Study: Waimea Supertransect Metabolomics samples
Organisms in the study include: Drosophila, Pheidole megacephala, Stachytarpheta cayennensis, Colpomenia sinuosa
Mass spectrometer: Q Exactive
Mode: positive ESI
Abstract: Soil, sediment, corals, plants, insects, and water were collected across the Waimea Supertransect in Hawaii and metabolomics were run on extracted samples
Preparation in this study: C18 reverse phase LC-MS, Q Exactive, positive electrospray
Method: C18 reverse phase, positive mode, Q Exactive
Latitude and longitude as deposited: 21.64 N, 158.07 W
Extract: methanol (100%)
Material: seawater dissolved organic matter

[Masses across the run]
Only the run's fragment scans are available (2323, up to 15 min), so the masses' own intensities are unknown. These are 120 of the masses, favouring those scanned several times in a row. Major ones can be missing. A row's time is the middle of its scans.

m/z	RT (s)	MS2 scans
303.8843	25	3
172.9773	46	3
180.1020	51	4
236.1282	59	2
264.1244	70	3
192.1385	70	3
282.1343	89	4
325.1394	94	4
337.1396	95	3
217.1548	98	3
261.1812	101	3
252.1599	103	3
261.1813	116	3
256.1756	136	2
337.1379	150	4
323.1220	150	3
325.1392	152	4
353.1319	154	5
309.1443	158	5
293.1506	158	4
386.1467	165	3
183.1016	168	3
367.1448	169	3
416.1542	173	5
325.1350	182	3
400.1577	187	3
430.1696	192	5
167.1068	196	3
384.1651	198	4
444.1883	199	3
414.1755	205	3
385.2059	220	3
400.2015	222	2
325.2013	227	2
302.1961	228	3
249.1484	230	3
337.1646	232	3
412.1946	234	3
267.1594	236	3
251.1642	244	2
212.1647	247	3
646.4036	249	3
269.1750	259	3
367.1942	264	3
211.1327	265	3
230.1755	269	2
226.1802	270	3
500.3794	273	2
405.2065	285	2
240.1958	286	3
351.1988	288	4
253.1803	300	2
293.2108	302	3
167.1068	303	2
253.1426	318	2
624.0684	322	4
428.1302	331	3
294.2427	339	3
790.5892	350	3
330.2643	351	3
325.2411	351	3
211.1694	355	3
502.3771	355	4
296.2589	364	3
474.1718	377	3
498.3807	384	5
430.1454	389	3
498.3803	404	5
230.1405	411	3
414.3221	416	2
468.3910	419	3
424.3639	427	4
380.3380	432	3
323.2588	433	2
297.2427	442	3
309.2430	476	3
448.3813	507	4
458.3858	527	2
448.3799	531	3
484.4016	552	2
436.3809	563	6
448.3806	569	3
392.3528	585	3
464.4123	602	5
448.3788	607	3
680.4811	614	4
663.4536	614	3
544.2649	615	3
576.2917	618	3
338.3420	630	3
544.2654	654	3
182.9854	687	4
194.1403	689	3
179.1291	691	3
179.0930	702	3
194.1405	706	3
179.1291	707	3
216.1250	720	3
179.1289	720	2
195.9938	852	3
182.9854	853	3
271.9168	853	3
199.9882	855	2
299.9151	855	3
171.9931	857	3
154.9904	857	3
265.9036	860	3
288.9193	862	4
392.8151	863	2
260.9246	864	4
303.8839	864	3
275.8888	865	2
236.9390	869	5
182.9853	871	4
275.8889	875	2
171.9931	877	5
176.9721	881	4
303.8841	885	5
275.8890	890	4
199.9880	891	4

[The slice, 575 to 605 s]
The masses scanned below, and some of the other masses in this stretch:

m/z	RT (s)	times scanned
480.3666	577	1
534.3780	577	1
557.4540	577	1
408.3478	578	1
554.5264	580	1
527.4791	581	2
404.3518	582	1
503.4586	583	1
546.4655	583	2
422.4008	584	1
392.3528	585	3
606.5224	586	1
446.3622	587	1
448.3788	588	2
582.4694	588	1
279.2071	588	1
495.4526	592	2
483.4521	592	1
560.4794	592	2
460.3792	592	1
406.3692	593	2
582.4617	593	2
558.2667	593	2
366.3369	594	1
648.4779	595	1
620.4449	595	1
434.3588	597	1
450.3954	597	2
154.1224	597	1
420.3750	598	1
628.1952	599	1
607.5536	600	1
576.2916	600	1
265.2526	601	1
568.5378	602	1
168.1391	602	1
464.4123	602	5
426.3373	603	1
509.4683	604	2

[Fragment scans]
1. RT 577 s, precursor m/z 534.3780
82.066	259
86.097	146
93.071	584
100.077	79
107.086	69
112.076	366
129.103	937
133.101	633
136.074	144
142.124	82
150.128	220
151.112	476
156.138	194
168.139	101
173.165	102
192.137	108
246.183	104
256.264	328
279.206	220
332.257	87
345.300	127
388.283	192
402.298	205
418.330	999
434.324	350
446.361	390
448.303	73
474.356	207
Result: Fragments with one fitting formula: 168.139 C10H18NO+, 150.128 C10H16N+, 142.124 C8H16NO+, 133.101 C10H13+, 129.103 C6H13N2O+, 112.076 C6H10NO+, 107.086 C8H11+, 100.077 C5H10NO+, 93.071 C7H9+, 86.097 C5H12N+, 82.066 C5H8N+. Formula: undetermined. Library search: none.

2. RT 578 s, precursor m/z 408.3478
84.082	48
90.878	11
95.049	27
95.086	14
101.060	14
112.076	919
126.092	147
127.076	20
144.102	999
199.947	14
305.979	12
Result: The ion is C25H46NO3+.
Fragment ions:
- 144.102 C7H14NO2+
- 126.092 C7H12NO+
- 112.076 C6H10NO+
- 84.082 C5H10N+

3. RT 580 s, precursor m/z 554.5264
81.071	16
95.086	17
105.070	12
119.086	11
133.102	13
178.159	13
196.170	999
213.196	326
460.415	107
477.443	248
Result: Ranked ion formulas (unconfirmed): C33H68N3O3+, score 0.10. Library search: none.

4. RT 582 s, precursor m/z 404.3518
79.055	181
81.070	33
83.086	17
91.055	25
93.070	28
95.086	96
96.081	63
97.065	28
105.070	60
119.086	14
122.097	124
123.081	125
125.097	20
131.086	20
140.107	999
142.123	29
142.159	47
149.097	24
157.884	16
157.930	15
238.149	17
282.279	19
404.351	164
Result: The ion is C26H46NO2+.
Fragment ions:
- 404.351 C26H46NO2+ precursor
- 142.159 C9H20N+
- 140.107 C8H14NO+
- 123.081 C8H11O+
- 122.097 C8H12N+
- 105.070 C8H9+
- 96.081 C6H10N+
- 95.086 C7H11+
- 79.055 C6H7+

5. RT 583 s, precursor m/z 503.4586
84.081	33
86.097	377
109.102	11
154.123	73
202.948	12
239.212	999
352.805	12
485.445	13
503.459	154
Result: Ranked ion formulas (unconfirmed): C32H59N2O2+, score 0.77. Top candidate: [M+H]+ of C32H58N2O2. If C32H59N2O2+: assigned product ions: 239.212 C14H27N2O+, 154.123 C9H16NO+, 86.097 C5H12N+. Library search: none.

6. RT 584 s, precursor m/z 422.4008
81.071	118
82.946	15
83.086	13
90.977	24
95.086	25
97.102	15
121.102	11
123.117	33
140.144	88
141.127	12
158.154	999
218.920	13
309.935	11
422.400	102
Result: The ion is C27H52NO2+.
Fragment ions:
- 422.400 C27H52NO2+ precursor
- 158.154 C9H20NO+
- 140.144 C9H18N+
- 81.071 C6H9+

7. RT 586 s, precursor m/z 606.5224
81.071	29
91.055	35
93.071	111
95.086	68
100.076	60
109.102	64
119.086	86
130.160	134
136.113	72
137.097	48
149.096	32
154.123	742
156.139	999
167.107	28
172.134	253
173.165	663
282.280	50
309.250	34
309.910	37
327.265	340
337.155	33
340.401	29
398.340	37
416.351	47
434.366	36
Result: Fragments with one fitting formula: 136.113 C9H14N+, 130.160 C8H20N+, 119.086 C9H11+, 109.102 C8H13+, 100.076 C5H10NO+, 95.086 C7H11+, 93.071 C7H9+. Formula: undetermined. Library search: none.

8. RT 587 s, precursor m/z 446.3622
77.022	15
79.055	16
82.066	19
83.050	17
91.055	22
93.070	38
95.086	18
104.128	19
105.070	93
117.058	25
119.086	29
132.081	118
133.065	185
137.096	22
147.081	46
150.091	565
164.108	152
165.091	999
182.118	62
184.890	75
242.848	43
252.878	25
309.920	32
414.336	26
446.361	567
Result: Ranked ion formulas (unconfirmed): C28H48NO3+, score 0.66. Top candidate: [M+H]+ of C28H47NO3. If C28H48NO3+: assigned product ions: 182.118 C10H16NO2+, 165.091 C10H13O2+, 164.108 C10H14NO+, 150.091 C9H12NO+, 147.081 C10H11O+, 133.065 C9H9O+, 132.081 C9H10N+, 105.070 C8H9+. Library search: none.

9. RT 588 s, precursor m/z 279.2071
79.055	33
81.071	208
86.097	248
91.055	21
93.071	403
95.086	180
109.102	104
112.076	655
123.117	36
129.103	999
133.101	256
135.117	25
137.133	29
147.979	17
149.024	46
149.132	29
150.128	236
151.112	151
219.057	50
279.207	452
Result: The ion is C16H27N2O2+.
Fragment ions:
- 279.207 C16H27N2O2+ precursor
- 151.112 C10H15O+
- 150.128 C10H16N+
- 133.101 C10H13+
- 129.103 C6H13N2O+
- 112.076 C6H10NO+
- 109.102 C8H13+
- 95.086 C7H11+
- 93.071 C7H9+
- 86.097 C5H12N+
- 81.071 C6H9+

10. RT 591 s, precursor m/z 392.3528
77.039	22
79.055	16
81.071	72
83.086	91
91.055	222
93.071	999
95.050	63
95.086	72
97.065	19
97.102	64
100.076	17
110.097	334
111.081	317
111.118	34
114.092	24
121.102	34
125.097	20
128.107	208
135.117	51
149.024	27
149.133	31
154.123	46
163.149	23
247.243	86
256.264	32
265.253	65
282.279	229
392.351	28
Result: The ion is C25H46NO2+.
Fragment ions:
- 392.351 C25H46NO2+ precursor
- 282.279 C18H36NO+
- 265.253 C18H33O+
- 247.243 C18H31+
- 154.123 C9H16NO+
- 135.117 C10H15+
- 128.107 C7H14NO+
- 111.081 C7H11O+
- 110.097 C7H12N+
- 97.102 C7H13+
- 95.086 C7H11+
- 95.050 C6H7O+
- 93.071 C7H9+
- 91.055 C7H7+
- 83.086 C6H11+
- 81.071 C6H9+

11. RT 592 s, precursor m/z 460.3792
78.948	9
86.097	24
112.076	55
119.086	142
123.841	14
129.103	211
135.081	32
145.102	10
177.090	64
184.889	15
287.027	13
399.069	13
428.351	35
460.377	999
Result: Fragments with one fitting formula: 135.081 C9H11O+, 129.103 C6H13N2O+, 119.086 C9H11+, 112.076 C6H10NO+, 86.097 C5H12N+. Formula: undetermined. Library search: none.

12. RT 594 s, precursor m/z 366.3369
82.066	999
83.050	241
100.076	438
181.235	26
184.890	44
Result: The ion is C23H44NO2+.
Fragment ions:
- 100.076 C5H10NO+
- 83.050 C5H7O+
- 82.066 C5H8N+

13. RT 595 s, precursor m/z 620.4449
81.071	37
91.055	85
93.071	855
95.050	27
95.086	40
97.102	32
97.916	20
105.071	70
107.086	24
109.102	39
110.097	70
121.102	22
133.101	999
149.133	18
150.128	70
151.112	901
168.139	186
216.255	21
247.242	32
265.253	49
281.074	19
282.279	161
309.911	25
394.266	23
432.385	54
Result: Fragments with one fitting formula: 150.128 C10H16N+, 133.101 C10H13+, 110.097 C7H12N+, 105.071 C8H9+, 93.071 C7H9+, 91.055 C7H7+. Ranked ion formulas (unconfirmed): C36H63NO5P+, score 0.23. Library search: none.

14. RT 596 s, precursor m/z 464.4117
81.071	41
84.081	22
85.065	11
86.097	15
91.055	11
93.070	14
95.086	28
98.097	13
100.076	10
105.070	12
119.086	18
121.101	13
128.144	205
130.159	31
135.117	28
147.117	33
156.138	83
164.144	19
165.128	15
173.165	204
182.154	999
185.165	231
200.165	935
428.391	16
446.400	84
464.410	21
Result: The ion is C29H54NO3+.
Fragment ions:
- 464.410 C29H54NO3+ precursor
- 446.400 C29H52NO2+
- 200.165 C11H22NO2+
- 182.154 C11H20NO+
- 156.138 C9H18NO+
- 128.144 C8H18N+
- 81.071 C6H9+

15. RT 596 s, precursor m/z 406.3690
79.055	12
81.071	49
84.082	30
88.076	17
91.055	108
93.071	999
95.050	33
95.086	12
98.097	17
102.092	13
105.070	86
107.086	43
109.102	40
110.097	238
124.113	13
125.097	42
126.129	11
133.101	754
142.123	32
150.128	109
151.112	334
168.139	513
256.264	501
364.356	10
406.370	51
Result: The ion is C26H48NO2+.
Fragment ions:
- 406.370 C26H48NO2+ precursor
- 256.264 C16H34NO+
- 168.139 C10H18NO+
- 151.112 C10H15O+
- 150.128 C10H16N+
- 133.101 C10H13+
- 125.097 C8H13O+
- 110.097 C7H12N+
- 107.086 C8H11+
- 105.070 C8H9+
- 93.071 C7H9+
- 91.055 C7H7+
- 81.071 C6H9+

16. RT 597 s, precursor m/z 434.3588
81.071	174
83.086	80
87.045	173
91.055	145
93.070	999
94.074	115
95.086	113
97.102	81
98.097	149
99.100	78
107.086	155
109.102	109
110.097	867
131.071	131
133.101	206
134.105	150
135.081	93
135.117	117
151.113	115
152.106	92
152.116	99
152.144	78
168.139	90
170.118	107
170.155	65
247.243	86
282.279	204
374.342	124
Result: Fragments with one fitting formula: 170.155 C10H20NO+, 170.118 C9H16NO2+, 152.144 C10H18N+, 151.113 C10H15O+, 135.117 C10H15+, 135.081 C9H11O+, 133.101 C10H13+, 131.071 C6H11O3+, 110.097 C7H12N+, 109.102 C8H13+, 107.086 C8H11+, 98.097 C6H12N+, 97.102 C7H13+, 95.086 C7H11+, 93.070 C7H9+, 91.055 C7H7+, 87.045 C4H7O2+, 83.086 C6H11+, 81.071 C6H9+. Ranked ion formulas (unconfirmed): C22H48N3O5+, score 0.37. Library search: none.

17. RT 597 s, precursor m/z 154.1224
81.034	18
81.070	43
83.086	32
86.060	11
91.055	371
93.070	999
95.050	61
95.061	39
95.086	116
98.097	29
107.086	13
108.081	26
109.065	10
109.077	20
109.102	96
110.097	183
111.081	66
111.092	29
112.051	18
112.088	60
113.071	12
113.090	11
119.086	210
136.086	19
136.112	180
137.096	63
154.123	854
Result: The ion is C9H16NO+.
Fragment ions:
- 154.123 C9H16NO+ precursor
- 137.096 C9H13O+
- 136.112 C9H14N+
- 119.086 C9H11+
- 111.081 C7H11O+
- 110.097 C7H12N+
- 109.102 C8H13+
- 95.086 C7H11+
- 95.050 C6H7O+
- 93.070 C7H9+
- 91.055 C7H7+
- 81.070 C6H9+

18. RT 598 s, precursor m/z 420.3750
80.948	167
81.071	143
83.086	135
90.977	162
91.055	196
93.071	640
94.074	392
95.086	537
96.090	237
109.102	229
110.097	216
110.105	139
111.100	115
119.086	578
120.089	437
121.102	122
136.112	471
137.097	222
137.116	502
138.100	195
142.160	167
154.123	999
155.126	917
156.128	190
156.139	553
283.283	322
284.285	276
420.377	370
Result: Fragments with one fitting formula: 156.139 C9H18NO+, 142.160 C9H20N+, 137.097 C9H13O+, 136.112 C9H14N+, 121.102 C9H13+, 119.086 C9H11+, 110.097 C7H12N+, 109.102 C8H13+, 95.086 C7H11+, 93.071 C7H9+, 91.055 C7H7+, 83.086 C6H11+, 81.071 C6H9+. Formula: undetermined. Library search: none.

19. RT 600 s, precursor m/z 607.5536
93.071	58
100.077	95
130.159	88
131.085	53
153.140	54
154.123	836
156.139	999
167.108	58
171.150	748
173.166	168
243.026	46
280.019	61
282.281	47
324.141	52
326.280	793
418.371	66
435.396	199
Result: Fragments with one fitting formula: 173.166 C9H21N2O+, 153.140 C9H17N2+, 130.159 C8H20N+, 100.077 C5H10NO+, 93.071 C7H9+. Formula: undetermined. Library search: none.

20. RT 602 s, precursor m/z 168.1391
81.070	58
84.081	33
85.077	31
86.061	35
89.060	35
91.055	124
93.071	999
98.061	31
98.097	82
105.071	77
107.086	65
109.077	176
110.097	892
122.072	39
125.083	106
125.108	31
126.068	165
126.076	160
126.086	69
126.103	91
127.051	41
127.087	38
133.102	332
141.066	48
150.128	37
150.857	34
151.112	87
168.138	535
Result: The ion is C10H18NO+. May be an in-source fragment.
Fragment ions:
- 168.138 C10H18NO+ precursor
- 151.112 C10H15O+
- 133.102 C10H13+
- 110.097 C7H12N+
- 107.086 C8H11+
- 105.071 C8H9+
- 98.097 C6H12N+
- 93.071 C7H9+
- 91.055 C7H7+
- 81.070 C6H9+

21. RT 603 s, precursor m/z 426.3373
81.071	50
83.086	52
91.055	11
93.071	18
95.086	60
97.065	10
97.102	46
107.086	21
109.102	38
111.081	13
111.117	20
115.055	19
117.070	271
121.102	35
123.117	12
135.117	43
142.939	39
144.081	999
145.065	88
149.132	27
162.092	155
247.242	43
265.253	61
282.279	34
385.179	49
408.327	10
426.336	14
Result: The ion is C28H44NO2+.
Fragment ions:
- 426.336 C28H44NO2+ precursor
- 265.253 C18H33O+
- 247.242 C18H31+
- 162.092 C10H12NO+
- 145.065 C10H9O+
- 144.081 C10H10N+
- 135.117 C10H15+
- 117.070 C9H9+
- 97.102 C7H13+
- 95.086 C7H11+
- 83.086 C6H11+
- 81.071 C6H9+

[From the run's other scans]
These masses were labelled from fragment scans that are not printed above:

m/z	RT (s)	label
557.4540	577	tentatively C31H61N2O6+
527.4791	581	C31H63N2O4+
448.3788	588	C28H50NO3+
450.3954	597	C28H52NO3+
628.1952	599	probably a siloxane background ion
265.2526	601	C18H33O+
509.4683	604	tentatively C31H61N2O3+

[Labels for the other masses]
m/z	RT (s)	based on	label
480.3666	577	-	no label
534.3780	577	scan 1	no label
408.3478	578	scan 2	C25H46NO3+
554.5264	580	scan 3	no label
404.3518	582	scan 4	C26H46NO2+
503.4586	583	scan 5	no label
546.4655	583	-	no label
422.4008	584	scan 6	C27H52NO2+
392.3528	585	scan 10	C25H46NO2+
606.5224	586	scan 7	no label
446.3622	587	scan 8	no label
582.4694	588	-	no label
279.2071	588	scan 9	C16H27N2O2+
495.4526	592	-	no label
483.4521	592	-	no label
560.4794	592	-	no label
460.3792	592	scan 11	no label
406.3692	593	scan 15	C26H48NO2+
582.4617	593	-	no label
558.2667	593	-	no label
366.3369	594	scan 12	C23H44NO2+
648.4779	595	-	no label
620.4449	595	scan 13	no label
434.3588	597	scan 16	no label
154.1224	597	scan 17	C9H16NO+
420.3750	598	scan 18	no label
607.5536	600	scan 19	no label
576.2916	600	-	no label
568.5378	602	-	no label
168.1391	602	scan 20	C10H18NO+
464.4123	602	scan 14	C29H54NO3+
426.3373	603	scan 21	C28H44NO2+